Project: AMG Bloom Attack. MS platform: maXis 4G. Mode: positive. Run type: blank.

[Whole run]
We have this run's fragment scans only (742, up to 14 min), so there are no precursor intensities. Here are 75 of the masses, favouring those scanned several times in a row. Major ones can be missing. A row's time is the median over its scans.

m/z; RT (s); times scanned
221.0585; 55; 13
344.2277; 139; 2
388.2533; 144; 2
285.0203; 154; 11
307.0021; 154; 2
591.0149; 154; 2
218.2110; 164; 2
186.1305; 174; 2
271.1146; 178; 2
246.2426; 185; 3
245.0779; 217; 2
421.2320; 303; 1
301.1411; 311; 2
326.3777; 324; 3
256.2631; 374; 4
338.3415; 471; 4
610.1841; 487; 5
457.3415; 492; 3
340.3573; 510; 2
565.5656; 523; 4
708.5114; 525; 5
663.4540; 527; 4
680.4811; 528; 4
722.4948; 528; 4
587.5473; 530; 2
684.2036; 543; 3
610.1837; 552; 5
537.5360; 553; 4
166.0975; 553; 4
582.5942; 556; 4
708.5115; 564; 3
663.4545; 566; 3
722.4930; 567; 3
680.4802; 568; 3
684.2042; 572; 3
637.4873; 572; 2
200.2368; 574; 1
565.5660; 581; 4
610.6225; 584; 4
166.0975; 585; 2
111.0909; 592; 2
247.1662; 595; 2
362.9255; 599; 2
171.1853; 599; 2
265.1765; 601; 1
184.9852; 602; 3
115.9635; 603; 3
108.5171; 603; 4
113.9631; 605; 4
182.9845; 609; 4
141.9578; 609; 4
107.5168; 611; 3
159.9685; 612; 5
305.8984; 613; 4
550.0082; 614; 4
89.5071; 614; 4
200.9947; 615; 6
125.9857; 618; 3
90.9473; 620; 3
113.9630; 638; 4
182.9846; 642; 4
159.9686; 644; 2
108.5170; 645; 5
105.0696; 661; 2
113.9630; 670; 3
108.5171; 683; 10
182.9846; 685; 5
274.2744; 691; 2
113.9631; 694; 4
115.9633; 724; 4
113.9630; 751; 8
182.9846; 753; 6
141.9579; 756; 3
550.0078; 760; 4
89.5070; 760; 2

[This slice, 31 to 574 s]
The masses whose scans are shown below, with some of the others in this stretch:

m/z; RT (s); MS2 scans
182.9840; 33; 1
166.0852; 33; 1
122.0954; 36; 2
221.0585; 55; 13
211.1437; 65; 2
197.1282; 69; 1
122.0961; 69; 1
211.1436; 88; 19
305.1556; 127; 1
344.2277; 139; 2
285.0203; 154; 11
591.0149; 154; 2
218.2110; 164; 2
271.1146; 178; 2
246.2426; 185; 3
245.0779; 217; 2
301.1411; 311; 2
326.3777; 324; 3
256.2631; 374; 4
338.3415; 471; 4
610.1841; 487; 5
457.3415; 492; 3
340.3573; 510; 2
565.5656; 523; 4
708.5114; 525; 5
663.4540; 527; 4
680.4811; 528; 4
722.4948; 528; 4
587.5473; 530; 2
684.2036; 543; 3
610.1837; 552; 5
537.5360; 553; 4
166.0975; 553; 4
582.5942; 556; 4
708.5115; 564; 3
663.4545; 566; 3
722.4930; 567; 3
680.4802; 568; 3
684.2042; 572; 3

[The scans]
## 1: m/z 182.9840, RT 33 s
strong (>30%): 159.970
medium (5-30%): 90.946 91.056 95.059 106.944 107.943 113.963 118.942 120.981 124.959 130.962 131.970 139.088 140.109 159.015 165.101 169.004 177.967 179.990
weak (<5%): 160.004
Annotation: Reads as inorganic or metal-containing ion. This scan alone may not settle the call.

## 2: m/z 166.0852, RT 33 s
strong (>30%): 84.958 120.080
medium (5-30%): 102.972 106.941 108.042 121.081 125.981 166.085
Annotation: [M+H]+ of C9H11NO2, probably Phenylalanine, NC(Cc1ccccc1)C(=O)O. This scan alone may not settle the call.
Peak assignments: m/z 120.080 C8H10N+ phenylalanine immonium | m/z 166.085 precursor
Possible structures for C9H11NO2 [M+H]+ (probability): Phenylalanine, NC(Cc1ccccc1)C(=O)O, p=84% | other, p=16%

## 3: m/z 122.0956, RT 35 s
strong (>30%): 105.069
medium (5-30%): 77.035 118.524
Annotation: Ion formula C8H12N+; adduct and structure open. This scan alone may not settle the call.
Peak assignments: m/z 105.069 C8H9+ (loss of NH3)

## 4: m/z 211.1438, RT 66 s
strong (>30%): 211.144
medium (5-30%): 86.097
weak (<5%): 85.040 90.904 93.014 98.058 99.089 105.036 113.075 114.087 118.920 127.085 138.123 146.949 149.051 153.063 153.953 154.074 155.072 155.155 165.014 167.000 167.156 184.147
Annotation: Tentatively Cyclo(proline-leucine), CC(C)CC1NC(=O)C2CCCN2C1=O or a related isomer (C11H18N2O2, [M+H]+).

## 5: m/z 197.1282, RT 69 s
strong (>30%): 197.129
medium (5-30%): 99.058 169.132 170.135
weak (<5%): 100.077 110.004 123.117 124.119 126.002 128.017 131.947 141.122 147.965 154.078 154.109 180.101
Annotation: Tentative composition C10H17N2O2+. This scan alone may not settle the call.

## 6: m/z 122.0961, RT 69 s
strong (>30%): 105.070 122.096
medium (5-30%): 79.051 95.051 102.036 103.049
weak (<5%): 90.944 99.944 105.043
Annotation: Ion formula C8H12N+; adduct and structure open. This scan alone may not settle the call.
Peak assignments: m/z 105.070 C8H9+ (loss of NH3) | m/z 122.096 precursor

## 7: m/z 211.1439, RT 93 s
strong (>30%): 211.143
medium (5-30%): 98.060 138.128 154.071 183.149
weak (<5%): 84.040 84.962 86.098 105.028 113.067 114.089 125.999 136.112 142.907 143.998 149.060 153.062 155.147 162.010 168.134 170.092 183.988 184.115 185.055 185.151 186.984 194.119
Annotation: Tentatively Cyclo(proline-leucine), CC(C)CC1NC(=O)C2CCCN2C1=O or a related isomer (C11H18N2O2, [M+H]+).

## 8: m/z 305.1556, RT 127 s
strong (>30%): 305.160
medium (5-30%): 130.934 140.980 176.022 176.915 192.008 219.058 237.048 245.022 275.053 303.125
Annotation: Tentative composition C12H26NaO7+. Another ion of the same compound would help confirm this.

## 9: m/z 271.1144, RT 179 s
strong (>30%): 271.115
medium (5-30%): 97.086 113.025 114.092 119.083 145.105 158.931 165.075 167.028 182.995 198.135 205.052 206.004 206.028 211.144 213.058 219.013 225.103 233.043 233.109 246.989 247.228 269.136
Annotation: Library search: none. Formula: undetermined.

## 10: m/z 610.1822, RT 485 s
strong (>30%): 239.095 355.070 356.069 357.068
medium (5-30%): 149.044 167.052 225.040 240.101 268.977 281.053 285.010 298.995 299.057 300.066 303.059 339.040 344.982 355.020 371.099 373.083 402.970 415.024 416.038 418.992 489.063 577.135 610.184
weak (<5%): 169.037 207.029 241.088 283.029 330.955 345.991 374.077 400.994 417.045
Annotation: Reads as siloxane background ion.

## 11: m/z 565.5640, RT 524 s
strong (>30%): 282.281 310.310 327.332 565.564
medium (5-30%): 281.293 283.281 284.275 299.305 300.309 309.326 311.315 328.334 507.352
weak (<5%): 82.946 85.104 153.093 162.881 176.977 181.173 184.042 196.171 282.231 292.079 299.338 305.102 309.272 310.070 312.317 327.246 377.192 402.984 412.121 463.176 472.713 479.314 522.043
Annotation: Likely N-[2-(hexadecanoylamino)ethyl]octadecanamide, CCCCCCCCCCCCCCCCCC(=O)NCCNC(=O)CCCCCCCCCCCCCCC or a close isomer (C36H72N2O2, [M+H]+).
Peak assignments: m/z 281.293 C18H37N2+ | m/z 282.281 C18H36NO+ | m/z 299.305 C18H39N2O+ | m/z 309.326 C20H41N2+ | m/z 310.310 C20H40NO+ | m/z 565.564 precursor

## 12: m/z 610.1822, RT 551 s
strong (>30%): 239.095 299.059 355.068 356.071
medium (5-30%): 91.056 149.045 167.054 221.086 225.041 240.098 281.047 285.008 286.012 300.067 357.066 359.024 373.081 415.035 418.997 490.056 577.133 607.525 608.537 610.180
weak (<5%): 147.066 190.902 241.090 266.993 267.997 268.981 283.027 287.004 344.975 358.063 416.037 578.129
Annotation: Reads as siloxane background ion.

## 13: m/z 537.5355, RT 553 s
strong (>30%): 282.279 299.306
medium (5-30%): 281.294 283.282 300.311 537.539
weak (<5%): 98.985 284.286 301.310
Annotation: Tentatively N-[2-(hexadecanoylamino)ethyl]hexadecanamide, CCCCCCCCCCCCCCCC(=O)NCCNC(=O)CCCCCCCCCCCCCCC or a related isomer (C34H68N2O2, [M+H]+).
Peak assignments: m/z 281.294 C18H37N2+ | m/z 282.279 C18H36NO+ | m/z 299.306 C18H39N2O+ | m/z 537.539 precursor
Possible structures for C34H68N2O2 [M+H]+ (probability): N-[2-(hexadecanoylamino)ethyl]hexadecanamide, CCCCCCCCCCCCCCCC(=O)NCCNC(=O)CCCCCCCCCCCCCCC, p=40% | other, p=60%

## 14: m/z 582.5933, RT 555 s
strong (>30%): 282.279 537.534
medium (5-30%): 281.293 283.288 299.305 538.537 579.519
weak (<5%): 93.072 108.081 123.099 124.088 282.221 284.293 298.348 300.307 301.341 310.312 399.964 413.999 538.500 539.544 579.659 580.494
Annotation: Tentatively N-[2-(hexadecanoylamino)ethyl]octadecanamide, CCCCCCCCCCCCCCCCCC(=O)NCCNC(=O)CCCCCCCCCCCCCCC or a related isomer (C36H72N2O2, [M+NH4]+).
Peak assignments: m/z 281.293 C18H37N2+ | m/z 282.279 C18H36NO+ | m/z 299.305 C18H39N2O+ | m/z 310.312 C20H40NO+ | m/z 537.534 C34H69N2O2+ (loss of C2H7N)

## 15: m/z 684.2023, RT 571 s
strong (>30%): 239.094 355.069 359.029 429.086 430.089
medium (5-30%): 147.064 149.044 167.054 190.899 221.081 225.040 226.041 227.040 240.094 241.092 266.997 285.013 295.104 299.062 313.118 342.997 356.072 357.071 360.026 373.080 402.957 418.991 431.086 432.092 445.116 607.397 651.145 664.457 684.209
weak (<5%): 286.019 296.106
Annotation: Reads as siloxane background ion. This scan alone may not settle the call.

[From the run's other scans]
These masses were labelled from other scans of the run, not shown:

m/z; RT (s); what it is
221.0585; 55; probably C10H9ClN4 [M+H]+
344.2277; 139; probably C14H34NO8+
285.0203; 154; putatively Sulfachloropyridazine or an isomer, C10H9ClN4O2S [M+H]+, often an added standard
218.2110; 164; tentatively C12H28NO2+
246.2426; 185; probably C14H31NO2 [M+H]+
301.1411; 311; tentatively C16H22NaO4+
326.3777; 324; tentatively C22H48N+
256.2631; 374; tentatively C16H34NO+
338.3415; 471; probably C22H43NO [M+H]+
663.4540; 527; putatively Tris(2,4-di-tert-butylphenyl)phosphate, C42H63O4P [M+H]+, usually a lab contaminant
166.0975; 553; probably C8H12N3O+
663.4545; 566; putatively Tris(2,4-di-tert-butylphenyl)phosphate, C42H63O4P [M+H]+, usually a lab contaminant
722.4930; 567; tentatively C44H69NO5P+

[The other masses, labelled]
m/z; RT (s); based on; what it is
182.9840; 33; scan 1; probably an inorganic or metal-containing ion
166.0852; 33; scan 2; likely Phenylalanine, C9H11NO2 [M+H]+
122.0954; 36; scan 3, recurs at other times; probably C8H12N+ (perhaps background, or a peak's tail)
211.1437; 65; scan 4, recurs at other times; tentatively Cyclo(proline-leucine) or an isomer, C11H18N2O2 [M+H]+ (perhaps background, or a peak's tail)
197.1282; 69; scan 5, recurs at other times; tentatively C10H17N2O2+ (perhaps background, or a peak's tail)
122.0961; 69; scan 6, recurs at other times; probably C8H12N+ (perhaps background, or a peak's tail)
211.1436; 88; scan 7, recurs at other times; tentatively Cyclo(proline-leucine) or an isomer, C11H18N2O2 [M+H]+ (perhaps background, or a peak's tail)
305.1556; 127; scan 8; tentatively C12H26NaO7+
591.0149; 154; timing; probably [2M+Na]+ of the molecule that gives 285.0203 (putatively Sulfachloropyridazine or an isomer), often an added standard
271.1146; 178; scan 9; unknown
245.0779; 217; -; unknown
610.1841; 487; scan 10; probably a siloxane background ion
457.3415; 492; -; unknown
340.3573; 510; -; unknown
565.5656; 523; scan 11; likely N-[2-(hexadecanoylamino)ethyl]octadecanamide or an isomer, C36H72N2O2 [M+H]+, usually a lab contaminant
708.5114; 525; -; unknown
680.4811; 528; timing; probably [M+NH4]+ of the molecule that gives 663.4540 (putatively Tris(2,4-di-tert-butylphenyl)phosphate), usually a lab contaminant
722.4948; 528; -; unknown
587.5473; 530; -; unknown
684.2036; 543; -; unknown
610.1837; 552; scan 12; probably a siloxane background ion
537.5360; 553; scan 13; tentatively N-[2-(hexadecanoylamino)ethyl]hexadecanamide or an isomer, C34H68N2O2 [M+H]+, usually a lab contaminant
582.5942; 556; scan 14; tentatively N-[2-(hexadecanoylamino)ethyl]octadecanamide or an isomer, C36H72N2O2 [M+NH4]+, usually a lab contaminant
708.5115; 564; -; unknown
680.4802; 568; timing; probably [M+NH4]+ of the molecule that gives 663.4545 (putatively Tris(2,4-di-tert-butylphenyl)phosphate), usually a lab contaminant
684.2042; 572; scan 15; probably a siloxane background ion

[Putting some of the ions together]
- At 154 s, 2 masses probably come from one molecule, putatively Sulfachloropyridazine or an isomer (C10H9ClN4O2S), often an added standard: 285.0203 [M+H]+ and 591.0149 [2M+Na]+.
- At 527 s, 2 masses probably come from one molecule, putatively Tris(2,4-di-tert-butylphenyl)phosphate (C42H63O4P), usually a lab contaminant: 663.4540 [M+H]+ and 680.4811 [M+NH4]+.
- At 566 s, 2 masses probably come from one molecule, putatively Tris(2,4-di-tert-butylphenyl)phosphate (C42H63O4P), usually a lab contaminant: 663.4545 [M+H]+ and 680.4802 [M+NH4]+.